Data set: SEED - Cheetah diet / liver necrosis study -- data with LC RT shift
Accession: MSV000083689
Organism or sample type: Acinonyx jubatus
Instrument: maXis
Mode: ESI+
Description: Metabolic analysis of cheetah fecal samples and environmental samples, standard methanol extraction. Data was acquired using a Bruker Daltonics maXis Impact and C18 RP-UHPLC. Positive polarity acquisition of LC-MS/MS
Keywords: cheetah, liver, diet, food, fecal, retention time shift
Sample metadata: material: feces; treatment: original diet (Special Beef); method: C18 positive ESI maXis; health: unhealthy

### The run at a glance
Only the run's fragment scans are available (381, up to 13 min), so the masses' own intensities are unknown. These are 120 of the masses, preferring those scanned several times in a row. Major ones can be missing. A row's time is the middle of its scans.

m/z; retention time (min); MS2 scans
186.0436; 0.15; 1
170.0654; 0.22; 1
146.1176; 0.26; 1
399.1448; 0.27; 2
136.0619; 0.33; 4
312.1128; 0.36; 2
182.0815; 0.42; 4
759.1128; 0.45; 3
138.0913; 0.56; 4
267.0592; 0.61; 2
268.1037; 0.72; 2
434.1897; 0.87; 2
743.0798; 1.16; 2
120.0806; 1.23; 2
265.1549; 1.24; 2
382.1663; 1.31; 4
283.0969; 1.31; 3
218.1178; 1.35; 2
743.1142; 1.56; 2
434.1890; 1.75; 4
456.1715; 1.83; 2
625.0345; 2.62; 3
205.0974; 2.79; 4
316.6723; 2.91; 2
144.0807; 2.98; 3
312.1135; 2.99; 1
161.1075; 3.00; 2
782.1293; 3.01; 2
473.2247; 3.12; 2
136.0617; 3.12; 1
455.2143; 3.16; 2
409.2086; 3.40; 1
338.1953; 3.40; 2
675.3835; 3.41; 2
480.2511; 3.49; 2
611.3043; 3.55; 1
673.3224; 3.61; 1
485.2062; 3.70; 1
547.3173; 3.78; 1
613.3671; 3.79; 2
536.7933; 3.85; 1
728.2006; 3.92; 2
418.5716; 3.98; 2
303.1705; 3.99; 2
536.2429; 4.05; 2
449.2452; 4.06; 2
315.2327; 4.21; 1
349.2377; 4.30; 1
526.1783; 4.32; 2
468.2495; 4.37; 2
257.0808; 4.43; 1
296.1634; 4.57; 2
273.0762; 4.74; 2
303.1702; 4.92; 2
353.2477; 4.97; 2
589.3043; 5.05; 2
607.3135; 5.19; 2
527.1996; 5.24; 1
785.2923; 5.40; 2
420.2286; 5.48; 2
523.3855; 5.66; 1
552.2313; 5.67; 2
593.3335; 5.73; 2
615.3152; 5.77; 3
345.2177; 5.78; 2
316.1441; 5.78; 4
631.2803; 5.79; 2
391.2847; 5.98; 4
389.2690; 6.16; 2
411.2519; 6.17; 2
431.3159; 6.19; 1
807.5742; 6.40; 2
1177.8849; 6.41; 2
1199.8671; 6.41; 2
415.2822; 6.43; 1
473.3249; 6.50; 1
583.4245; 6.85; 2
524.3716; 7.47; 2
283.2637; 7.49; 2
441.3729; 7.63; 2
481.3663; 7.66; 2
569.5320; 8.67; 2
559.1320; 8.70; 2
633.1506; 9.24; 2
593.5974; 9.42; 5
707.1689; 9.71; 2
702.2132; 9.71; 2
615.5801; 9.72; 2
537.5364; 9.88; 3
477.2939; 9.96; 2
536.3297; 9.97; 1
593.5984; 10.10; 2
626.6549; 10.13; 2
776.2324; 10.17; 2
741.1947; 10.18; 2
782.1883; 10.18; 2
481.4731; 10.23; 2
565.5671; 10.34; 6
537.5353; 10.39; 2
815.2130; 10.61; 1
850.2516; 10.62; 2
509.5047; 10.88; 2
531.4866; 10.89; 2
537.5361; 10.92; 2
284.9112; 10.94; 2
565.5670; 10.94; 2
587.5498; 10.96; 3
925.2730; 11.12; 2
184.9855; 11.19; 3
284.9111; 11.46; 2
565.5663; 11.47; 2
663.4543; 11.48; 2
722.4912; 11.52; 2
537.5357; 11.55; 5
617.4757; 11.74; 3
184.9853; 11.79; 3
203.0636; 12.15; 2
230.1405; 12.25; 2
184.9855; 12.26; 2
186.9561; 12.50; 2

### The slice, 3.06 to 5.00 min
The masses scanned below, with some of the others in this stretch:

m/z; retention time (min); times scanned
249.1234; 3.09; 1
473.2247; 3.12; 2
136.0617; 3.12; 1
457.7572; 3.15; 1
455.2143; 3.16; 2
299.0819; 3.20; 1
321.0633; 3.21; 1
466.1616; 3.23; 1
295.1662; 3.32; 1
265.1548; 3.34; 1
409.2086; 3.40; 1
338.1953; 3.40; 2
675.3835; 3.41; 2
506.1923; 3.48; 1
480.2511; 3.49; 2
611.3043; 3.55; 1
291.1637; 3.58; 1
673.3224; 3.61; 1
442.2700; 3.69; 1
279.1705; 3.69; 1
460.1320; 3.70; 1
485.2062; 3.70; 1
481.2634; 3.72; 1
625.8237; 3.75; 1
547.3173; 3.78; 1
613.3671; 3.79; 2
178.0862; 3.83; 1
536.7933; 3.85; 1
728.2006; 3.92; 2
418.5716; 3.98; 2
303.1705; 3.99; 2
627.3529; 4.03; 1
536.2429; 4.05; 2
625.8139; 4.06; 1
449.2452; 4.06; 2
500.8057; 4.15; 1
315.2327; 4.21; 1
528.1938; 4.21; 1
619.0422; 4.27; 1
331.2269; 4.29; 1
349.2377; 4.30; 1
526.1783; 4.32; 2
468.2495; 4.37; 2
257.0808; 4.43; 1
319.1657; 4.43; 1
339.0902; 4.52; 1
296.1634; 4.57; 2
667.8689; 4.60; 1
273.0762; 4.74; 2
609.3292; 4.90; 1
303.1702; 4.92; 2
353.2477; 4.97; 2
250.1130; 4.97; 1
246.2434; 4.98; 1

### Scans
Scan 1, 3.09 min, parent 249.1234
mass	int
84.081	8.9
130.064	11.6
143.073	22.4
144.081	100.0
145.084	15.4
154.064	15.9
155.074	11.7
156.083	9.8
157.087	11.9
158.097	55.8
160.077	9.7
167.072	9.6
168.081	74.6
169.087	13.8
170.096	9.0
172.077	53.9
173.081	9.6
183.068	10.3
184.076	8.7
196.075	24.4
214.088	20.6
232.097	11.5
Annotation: C13H17N2O3+; most likely C13H16N2O3 as [M+H]+. No structure assigned. Estimated probability 0.82.
Peaks:
  232.097: C13H14NO3+ loss of NH3
  196.075: C13H10NO+ loss of 2 H2O + NH3
  184.076: C12H10NO+
  183.068: C12H9NO+•
  172.077: C11H10NO+ loss of C2H7NO2
  170.096: C12H12N+ loss of CH5NO3
  168.081: C12H10N+
  158.097: C11H12N+ loss of C2H5NO3
  154.064: C11H8N+
  144.081: C10H10N+
  143.073: C10H9N+•
  84.081: C5H10N+
Possible structures for C13H16N2O3 [M+H]+ (probability):
  2-amino-3-[2-(2-hydroxyethyl)-1H-indol-3-yl]propanoic acid, NC(Cc1c(CCO)[nH]c2ccccc12)C(=O)O: 0.26
  NC(CC12COCC1Nc1ccccc12)C(=O)O: 0.06
  NC(CC12CCOC1Nc1ccccc12)C(=O)O: 0.04
  NC(CC12OCCC1Nc1ccccc12)C(=O)O: 0.04
  something else: 0.60

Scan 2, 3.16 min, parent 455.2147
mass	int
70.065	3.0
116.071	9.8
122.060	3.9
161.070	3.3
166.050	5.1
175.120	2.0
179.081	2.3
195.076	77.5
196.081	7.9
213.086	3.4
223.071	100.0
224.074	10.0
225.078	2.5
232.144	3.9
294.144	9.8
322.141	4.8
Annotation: Tentative composition C20H31N4O8+. This spectrum alone may not be enough to confirm it. Estimated probability 0.57.
Peaks:
  294.144: C14H20N3O4+
  223.071: C10H11N2O4+
  195.076: C9H11N2O3+
  166.050: C8H8NO3+
  116.071: C5H10NO2+

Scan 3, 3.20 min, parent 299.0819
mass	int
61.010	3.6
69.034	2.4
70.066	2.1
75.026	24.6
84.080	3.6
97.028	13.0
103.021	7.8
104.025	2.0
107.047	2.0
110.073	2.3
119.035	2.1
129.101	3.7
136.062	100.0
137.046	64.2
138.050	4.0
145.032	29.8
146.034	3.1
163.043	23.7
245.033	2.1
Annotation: The ion is C11H15N4O4S+. Estimated probability 1.00. Likely class: 5'-deoxyribonucleosides.
Peaks:
  163.043: C6H11O3S+
  145.032: C6H9O2S+
  137.046: C5H5N4O+
  103.021: C4H7OS+
  97.028: C5H5O2+
  75.026: C3H7S+

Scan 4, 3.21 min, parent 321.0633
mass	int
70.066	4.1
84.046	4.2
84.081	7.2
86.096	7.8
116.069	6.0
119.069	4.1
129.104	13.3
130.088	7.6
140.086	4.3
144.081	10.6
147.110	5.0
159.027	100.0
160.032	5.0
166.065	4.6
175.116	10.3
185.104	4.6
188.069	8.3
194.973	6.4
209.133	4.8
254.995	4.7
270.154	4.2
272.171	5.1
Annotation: [M+Na]+ of C11H14N4O4S, probably 5'-Methylthioinosine, CSCC1OC(n2cnc3c(=O)[nH]cnc32)C(O)C1O. Another ion of the same compound would help confirm this. Estimated probability 0.72.
Peaks:
  194.973: C6H4NaO4S+
  185.104: C7H13N4O2+
  159.027: C5H4N4NaO+
  144.081: C10H10N+
  86.096: C5H12N+
  84.081: C5H10N+
  70.066: C4H8N+

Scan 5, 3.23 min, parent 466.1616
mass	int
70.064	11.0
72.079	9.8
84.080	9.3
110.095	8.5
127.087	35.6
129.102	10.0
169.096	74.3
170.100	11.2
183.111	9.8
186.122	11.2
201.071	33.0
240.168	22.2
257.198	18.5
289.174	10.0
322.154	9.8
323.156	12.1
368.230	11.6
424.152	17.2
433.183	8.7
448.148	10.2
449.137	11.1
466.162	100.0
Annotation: Fragments with one fitting formula: 127.087 C6H11N2O+, 84.080 C5H10N+, 70.064 C4H8N+. Formula candidates: C19H29N3NaO7S+ 0.11. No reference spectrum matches.

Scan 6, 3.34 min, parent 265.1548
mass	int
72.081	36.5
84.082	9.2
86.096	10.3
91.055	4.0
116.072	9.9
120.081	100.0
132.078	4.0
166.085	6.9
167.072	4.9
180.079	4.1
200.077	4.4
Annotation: C14H21N2O3+; most likely C14H20N2O3 as [M+H]+. No structure assigned. Estimated probability 0.95.
Peaks:
  166.085: C9H12NO2+ loss of C5H9NO
  120.081: C8H10N+
  86.096: C5H12N+
  72.081: C4H10N+
Possible structures for C14H20N2O3 [M+H]+ (probability):
  Valylphenylalanine, CC(C)C(N)C(=O)NC(Cc1ccccc1)C(=O)O: 0.10
  something else: 0.90

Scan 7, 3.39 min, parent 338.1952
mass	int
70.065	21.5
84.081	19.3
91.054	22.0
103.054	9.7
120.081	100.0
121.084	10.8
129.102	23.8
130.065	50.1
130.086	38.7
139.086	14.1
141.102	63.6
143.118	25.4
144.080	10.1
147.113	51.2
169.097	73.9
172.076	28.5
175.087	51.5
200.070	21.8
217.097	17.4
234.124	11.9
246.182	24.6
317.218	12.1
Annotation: Fragments with one fitting formula: 147.113 C6H15N2O2+, 144.080 C10H10N+, 143.118 C7H15N2O+, 130.065 C9H8N+, 129.102 C6H13N2O+, 120.081 C8H10N+, 103.054 C8H7+, 91.054 C7H7+, 84.081 C5H10N+, 70.065 C4H8N+. Often a marker: 130.065 (indole methylene), 120.081 (phenylalanine immonium), 91.054 (benzyl or tropylium); isomers are possible. No formula scored well. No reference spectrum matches.

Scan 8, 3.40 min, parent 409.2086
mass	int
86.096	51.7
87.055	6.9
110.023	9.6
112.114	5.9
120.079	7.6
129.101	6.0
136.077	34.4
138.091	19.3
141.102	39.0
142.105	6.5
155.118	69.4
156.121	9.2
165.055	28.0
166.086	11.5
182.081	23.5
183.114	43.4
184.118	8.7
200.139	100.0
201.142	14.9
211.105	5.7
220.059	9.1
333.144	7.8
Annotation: Tentatively Asn-Leu-Tyr, CC(C)CC(NC(=O)C(N)CC(N)=O)C(=O)NC(Cc1ccc(O)cc1)C(=O)O or a related isomer (C19H28N4O6, [M+H]+). Estimated probability 0.52. Likely class: Polypeptides.
Peaks:
  333.144: C17H21N2O5+ loss of C2H8N2O
  200.139: C9H18N3O2+
  183.114: C9H15N2O2+
  182.081: C9H12NO3+
  166.086: C9H12NO2+
  165.055: C9H9O3+
  155.118: C8H15N2O+
  141.102: C7H13N2O+
  138.091: C8H12NO+
  136.077: C8H10NO+
  110.023: C5H4NO2+
  87.055: C3H7N2O+
  86.096: C5H12N+
Possible structures for C19H28N4O6 [M+H]+ (probability):
  Asn-Leu-Tyr, CC(C)CC(NC(=O)C(N)CC(N)=O)C(=O)NC(Cc1ccc(O)cc1)C(=O)O: 0.42
  Asn-Ile-Tyr, CCC(C)C(NC(=O)C(N)CC(N)=O)C(=O)NC(Cc1ccc(O)cc1)C(=O)O: 0.10
  something else: 0.48

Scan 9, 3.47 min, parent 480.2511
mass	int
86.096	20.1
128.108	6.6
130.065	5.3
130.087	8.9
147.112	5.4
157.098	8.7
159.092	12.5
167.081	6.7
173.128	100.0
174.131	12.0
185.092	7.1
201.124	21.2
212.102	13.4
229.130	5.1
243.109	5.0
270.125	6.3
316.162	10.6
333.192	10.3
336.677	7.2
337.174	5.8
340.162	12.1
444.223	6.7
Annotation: Fragments with one fitting formula: 173.128 C8H17N2O2+, 167.081 C8H11N2O2+, 159.092 C10H11N2+, 130.087 C6H12NO2+, 130.065 C9H8N+, 86.096 C5H12N+. Often a marker: 86.096 (leucine or isoleucine immonium); isomers are possible. No formula scored well. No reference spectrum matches.

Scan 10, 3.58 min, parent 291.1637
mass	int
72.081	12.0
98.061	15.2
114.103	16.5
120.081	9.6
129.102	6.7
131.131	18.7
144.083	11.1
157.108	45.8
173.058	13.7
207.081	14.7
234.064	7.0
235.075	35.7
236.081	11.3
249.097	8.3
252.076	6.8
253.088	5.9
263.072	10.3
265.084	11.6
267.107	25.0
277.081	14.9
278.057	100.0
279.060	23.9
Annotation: Fragments with one fitting formula: 157.108 C6H13N4O+, 120.081 C8H10N+, 72.081 C4H10N+. No formula scored well. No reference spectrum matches.

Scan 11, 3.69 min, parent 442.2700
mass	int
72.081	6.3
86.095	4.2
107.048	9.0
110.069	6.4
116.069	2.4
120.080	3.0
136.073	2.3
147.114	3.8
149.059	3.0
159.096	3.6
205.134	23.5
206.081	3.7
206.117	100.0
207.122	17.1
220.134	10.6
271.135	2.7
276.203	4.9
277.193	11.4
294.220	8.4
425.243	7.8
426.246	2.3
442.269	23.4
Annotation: C25H36N3O4+; most likely C25H35N3O4 as [M+H]+. No structure assigned. Estimated probability 0.85.
Peaks:
  442.269: C25H36N3O4+ (precursor)
  425.243: C25H33N2O4+ loss of NH3
  220.134: C13H18NO2+
  206.117: C12H16NO2+
  205.134: C12H17N2O+
  72.081: C4H10N+
Possible structures for C25H35N3O4 [M+H]+ (probability):
  NCCCCN(CCCNC(=O)CCc1ccc(O)cc1)C(=O)CCc1ccc(O)cc1 (in silico): 0.11
  O=C(CCc1ccc(O)cc1)NCCCCNCCCNC(=O)CCc1ccc(O)cc1 (in silico): 0.05
  something else: 0.84

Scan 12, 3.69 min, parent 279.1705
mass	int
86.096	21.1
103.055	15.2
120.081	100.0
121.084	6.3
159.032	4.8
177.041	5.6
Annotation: Tentatively H-Phe-Leu-OH, CC(C)CC(NC(=O)C(N)Cc1ccccc1)C(=O)O or a related isomer (C15H22N2O3, [M+H]+). Estimated probability 0.54.
Peaks:
  120.081: C8H10N+
  103.055: C8H7+
  86.096: C5H12N+

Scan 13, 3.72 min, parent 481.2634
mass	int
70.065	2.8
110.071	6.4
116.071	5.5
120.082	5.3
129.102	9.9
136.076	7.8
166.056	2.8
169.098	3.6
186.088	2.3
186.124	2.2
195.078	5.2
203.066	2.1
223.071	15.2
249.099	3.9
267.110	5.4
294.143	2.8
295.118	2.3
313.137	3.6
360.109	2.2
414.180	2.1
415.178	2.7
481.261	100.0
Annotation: Fragments with one fitting formula: 136.076 C8H10NO+, 129.102 C6H13N2O+, 116.071 C5H10NO2+, 110.071 C5H8N3+, 70.065 C4H8N+. Often a marker: 136.076 (tyrosine immonium), 110.071 (histidine immonium), 70.065 (proline immonium); isomers are possible. No formula scored well. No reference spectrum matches.

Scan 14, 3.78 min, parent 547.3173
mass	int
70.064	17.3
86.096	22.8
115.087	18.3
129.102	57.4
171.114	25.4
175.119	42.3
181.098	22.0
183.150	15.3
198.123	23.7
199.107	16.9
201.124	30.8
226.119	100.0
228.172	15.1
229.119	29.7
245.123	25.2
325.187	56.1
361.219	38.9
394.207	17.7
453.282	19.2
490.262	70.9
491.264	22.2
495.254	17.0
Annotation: Fragments with one fitting formula: 115.087 C5H11N2O+, 86.096 C5H12N+, 70.064 C4H8N+. Often a marker: 86.096 (leucine or isoleucine immonium), 70.064 (proline immonium); isomers are possible. No formula scored well. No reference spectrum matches.

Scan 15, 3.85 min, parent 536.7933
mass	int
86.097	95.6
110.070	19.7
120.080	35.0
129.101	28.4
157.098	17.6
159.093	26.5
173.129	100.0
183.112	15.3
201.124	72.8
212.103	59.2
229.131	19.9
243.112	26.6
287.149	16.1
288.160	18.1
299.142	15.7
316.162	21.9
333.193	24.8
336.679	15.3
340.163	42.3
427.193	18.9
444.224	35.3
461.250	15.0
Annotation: Fragments with one fitting formula: 173.129 C8H17N2O2+, 120.080 C8H10N+, 86.097 C5H12N+. Often a marker: 120.080 (phenylalanine immonium), 86.097 (leucine or isoleucine immonium); isomers are possible. No formula scored well. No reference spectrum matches.

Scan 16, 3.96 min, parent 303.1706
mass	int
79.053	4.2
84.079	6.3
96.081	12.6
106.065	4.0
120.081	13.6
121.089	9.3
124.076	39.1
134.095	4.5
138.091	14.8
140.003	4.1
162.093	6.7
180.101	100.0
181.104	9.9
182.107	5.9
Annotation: Tentative composition C17H23N2O3+. Estimated probability 0.53.
Peaks:
  180.101: C10H14NO2+
  138.091: C8H12NO+
  124.076: C7H10NO+
  120.081: C8H10N+
  96.081: C6H10N+
  79.053: C6H7+

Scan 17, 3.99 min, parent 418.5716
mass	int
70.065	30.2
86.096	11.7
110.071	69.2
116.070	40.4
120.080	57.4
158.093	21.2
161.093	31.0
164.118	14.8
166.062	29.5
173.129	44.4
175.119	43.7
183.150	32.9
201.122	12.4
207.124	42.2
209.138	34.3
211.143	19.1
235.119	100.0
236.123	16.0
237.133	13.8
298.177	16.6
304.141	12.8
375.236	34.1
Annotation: Fragments with one fitting formula: 164.118 C9H14N3+, 120.080 C8H10N+, 116.070 C5H10NO2+, 110.071 C5H8N3+, 86.096 C5H12N+, 70.065 C4H8N+. Often a marker: 120.080 (phenylalanine immonium), 110.071 (histidine immonium), 70.065 (proline immonium); isomers are possible. No formula scored well. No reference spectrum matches.

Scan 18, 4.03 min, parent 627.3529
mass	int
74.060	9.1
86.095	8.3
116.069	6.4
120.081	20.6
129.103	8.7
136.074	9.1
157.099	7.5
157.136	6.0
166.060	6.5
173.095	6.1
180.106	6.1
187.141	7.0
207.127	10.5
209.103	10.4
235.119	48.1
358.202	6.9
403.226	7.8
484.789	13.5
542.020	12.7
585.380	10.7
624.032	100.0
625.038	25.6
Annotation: Fragments with one fitting formula: 120.081 C8H10N+, 74.060 C3H8NO+. Often a marker: 120.081 (phenylalanine immonium); isomers are possible. No formula scored well. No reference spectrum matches.

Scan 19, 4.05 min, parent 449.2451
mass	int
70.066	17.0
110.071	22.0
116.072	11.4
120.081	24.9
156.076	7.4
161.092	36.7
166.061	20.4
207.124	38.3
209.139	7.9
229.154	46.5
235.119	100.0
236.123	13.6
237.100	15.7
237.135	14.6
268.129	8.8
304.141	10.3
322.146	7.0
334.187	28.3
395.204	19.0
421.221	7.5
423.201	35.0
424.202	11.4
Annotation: Reads as magnesium adduct ion (MgC17H37N4O8+). Estimated probability 0.81.

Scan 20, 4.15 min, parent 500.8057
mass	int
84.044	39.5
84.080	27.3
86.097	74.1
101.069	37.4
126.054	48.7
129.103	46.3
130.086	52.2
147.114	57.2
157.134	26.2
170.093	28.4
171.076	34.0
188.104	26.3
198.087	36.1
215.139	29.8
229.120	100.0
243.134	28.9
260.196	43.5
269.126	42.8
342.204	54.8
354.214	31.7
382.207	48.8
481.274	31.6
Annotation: Fragments with one fitting formula: 171.076 C7H11N2O3+, 157.134 C8H17N2O+, 129.103 C6H13N2O+, 86.097 C5H12N+, 84.080 C5H10N+, 84.044 C4H6NO+. Often a marker: 86.097 (leucine or isoleucine immonium), 84.080 (lysine or pipecolate immonium), 84.044 (glutamate or glutamine fragment); isomers are possible. No formula scored well. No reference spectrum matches.

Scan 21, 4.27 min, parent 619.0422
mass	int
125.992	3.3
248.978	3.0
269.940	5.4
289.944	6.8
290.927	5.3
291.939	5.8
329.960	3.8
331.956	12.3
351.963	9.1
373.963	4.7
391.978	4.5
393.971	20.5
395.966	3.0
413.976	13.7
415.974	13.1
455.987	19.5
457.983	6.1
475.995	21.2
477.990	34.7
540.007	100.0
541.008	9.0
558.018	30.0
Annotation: Likely inorganic or metal-containing ion. Estimated probability 0.80.

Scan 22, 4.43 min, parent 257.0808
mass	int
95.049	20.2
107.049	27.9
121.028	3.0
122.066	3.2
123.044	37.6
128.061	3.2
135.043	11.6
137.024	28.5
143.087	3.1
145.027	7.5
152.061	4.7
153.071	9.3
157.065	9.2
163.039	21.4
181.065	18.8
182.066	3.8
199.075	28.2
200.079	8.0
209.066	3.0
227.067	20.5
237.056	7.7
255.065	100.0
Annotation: [M+H]+ of C15H12O4, probably Dihydrodaidzein, O=C1c2ccc(O)cc2OCC1c1ccc(O)cc1. Estimated probability 0.78.
Peaks:
  199.075: C13H11O2+ loss of C2H2O2
  181.065: C13H9O+ loss of C2H4O3
  163.039: C9H7O3+ loss of C6H6O
  157.065: C11H9O+
  137.024: C7H5O3+
  123.044: C7H7O2+
  107.049: C7H7O+
  95.049: C6H7O+
Possible structures for C15H12O4 [M+H]+ (probability):
  Dihydrodaidzein, O=C1c2ccc(O)cc2OCC1c1ccc(O)cc1: 0.78
  isoliquiritigenin, O=C(C=Cc1ccc(O)cc1)c1ccc(O)cc1O: 0.04
  5-hydroxy-3-(4-hydroxyphenyl)-2,3-dihydrochromen-4-one, O=C1c2c(O)cccc2OCC1c1ccc(O)cc1: 0.03
  something else: 0.15

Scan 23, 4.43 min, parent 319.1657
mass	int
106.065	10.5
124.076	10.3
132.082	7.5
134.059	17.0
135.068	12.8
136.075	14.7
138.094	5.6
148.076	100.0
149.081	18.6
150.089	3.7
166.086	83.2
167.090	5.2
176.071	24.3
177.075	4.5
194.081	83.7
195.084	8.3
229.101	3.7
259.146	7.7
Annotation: C17H23N2O4+; most likely C17H22N2O4 as [M+H]+. No structure assigned. Estimated probability 0.88.
Peaks:
  194.081: C10H12NO3+
  176.071: C10H10NO2+
  166.086: C9H12NO2+
  148.076: C9H10NO+
  136.075: C8H10NO+
  135.068: C8H9NO+•
  134.059: C8H8NO+
  124.076: C7H10NO+
  106.065: C7H8N+

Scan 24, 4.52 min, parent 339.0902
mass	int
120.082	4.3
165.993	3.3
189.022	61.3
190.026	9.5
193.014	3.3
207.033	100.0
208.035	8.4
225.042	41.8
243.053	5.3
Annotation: Likely siloxane background ion. Estimated probability 0.95.

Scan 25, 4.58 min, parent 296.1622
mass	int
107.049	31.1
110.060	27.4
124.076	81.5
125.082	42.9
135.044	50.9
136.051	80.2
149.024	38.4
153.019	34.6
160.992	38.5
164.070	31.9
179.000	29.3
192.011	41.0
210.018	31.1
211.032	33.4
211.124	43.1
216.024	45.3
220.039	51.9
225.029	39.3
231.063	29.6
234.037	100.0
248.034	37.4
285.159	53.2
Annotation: Fragments with one fitting formula: 125.082 C5H9N4+, 124.076 C7H10NO+, 110.060 C6H8NO+. No formula scored well. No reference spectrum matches.

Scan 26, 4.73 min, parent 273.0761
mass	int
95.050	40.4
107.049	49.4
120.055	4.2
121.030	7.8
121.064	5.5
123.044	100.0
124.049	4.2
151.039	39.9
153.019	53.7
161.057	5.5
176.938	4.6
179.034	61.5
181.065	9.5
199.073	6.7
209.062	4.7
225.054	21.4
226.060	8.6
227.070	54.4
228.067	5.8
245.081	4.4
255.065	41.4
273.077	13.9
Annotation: Tentatively BIDD:ER0071, O=C1c2c(O)cc(O)cc2OCC1c1ccc(O)cc1 (C15H12O5, [M+H]+). Estimated probability 0.51. Likely class: Isoflavonoids.
Peaks:
  273.077: C15H13O5+ (precursor)
  255.065: C15H11O4+ loss of H2O
  245.081: C14H13O4+ loss of CO
  227.070: C14H11O3+ loss of CH2O2
  225.054: C14H9O3+ loss of CH4O2
  181.065: C13H9O+ loss of C2H4O4
  179.034: C9H7O4+ loss of C6H6O
  153.019: C7H5O4+
  151.039: C8H7O3+
  123.044: C7H7O2+
  121.064: C8H9O+
  107.049: C7H7O+
Possible structures for C15H12O5 [M+H]+ (probability):
  BIDD:ER0071, O=C1c2c(O)cc(O)cc2OCC1c1ccc(O)cc1: 0.51
  6-Hydroxydihydrodaidzein, O=C1c2cc(O)c(O)cc2OCC1c1ccc(O)cc1: 0.18
  8-Hydroxydihydrodaidzein, O=C1c2ccc(O)c(O)c2OCC1c1ccc(O)cc1: 0.05
  7,8-dihydroxy-3-(4-hydroxyphenyl)-3,4-dihydrochromen-2-one, O=C1Oc2c(ccc(O)c2O)CC1c1ccc(O)cc1: 0.04
  something else: 0.22

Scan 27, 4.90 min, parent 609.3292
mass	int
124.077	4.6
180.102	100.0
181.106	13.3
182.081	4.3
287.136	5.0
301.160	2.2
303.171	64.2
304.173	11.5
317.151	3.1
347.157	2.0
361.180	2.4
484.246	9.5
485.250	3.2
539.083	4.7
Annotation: C33H45N4O7+; most likely C33H44N4O7 as [M+H]+. No structure assigned. Estimated probability 0.87. Likely class: Tetrapyrroles and derivatives.
Peaks:
  303.171: C17H23N2O3+
  182.081: C9H12NO3+
  180.102: C10H14NO2+

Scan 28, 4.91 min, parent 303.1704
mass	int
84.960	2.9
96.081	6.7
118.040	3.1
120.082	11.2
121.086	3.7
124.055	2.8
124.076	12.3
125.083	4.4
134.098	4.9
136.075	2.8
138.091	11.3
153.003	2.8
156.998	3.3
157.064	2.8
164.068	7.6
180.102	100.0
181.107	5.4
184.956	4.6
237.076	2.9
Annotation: Tentative composition C17H23N2O3+. Estimated probability 0.53.
Peaks:
  180.102: C10H14NO2+
  138.091: C8H12NO+
  124.076: C7H10NO+
  120.082: C8H10N+
  96.081: C6H10N+

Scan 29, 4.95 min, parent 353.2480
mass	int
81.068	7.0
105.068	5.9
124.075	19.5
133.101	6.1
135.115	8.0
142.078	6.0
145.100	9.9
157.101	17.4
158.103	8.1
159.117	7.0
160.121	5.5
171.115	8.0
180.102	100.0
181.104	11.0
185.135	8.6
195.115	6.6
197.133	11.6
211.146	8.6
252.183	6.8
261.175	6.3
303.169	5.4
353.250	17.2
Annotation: The ion is C24H33O2+. A better scan would help confirm this. Some main peaks are unassigned, so the spectrum may be mixed.

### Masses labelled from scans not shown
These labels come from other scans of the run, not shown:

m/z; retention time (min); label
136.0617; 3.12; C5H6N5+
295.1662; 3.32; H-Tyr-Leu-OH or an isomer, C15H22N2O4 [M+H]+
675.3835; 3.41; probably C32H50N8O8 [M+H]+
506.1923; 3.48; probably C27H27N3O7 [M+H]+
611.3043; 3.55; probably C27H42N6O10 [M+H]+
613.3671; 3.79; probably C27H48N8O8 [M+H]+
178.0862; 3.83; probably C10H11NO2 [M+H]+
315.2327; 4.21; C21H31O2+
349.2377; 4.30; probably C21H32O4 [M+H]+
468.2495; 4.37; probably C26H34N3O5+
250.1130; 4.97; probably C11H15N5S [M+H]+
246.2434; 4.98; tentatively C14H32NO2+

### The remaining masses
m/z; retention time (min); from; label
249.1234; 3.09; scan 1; probably C13H16N2O3 [M+H]+
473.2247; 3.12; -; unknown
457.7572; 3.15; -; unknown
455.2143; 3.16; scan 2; tentatively C20H31N4O8+
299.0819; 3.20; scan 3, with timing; probably [M+H]+ of the molecule that gives 321.0633 (likely 5'-Methylthioinosine)
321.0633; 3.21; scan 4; likely 5'-Methylthioinosine, C11H14N4O4S [M+Na]+
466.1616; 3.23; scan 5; unknown
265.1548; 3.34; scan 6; probably C14H20N2O3 [M+H]+
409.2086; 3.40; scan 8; tentatively Asn-Leu-Tyr or an isomer, C19H28N4O6 [M+H]+
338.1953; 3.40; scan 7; unknown
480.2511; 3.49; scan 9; unknown
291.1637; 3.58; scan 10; unknown
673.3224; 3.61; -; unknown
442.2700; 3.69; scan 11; probably C25H35N3O4 [M+H]+
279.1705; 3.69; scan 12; tentatively H-Phe-Leu-OH or an isomer, C15H22N2O3 [M+H]+
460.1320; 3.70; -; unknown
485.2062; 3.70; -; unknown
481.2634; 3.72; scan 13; unknown
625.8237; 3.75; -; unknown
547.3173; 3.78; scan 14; unknown
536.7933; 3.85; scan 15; unknown
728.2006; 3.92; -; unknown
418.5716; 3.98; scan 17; unknown
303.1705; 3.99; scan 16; tentatively C17H23N2O3+
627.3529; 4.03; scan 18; unknown
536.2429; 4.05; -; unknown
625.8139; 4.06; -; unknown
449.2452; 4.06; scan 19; probably a magnesium adduct ion
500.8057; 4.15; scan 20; unknown
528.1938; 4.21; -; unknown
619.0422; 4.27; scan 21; probably an inorganic or metal-containing ion
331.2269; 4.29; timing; probably [M+H-H2O]+ of the molecule that gives 349.2377 (C21H32O4)
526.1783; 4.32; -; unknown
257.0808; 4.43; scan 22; likely Dihydrodaidzein, C15H12O4 [M+H]+
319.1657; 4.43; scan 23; probably C17H22N2O4 [M+H]+
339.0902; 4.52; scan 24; probably a siloxane background ion
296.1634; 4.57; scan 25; unknown
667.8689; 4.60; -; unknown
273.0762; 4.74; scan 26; tentatively BIDD:ER0071, C15H12O5 [M+H]+
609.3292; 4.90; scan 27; probably C33H44N4O7 [M+H]+
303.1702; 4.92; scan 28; tentatively C17H23N2O3+
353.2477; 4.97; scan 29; probably C24H33O2+ (the spectrum may be mixed)

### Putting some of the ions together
- At 3.21 min, 2 masses probably come from one molecule, likely 5'-Methylthioinosine (C11H14N4O4S): 321.0633 [M+Na]+ and 299.0819 [M+H]+.
- At 4.30 min, 2 masses probably come from one molecule, C21H32O4: 349.2377 [M+H]+ and 331.2269 [M+H-H2O]+.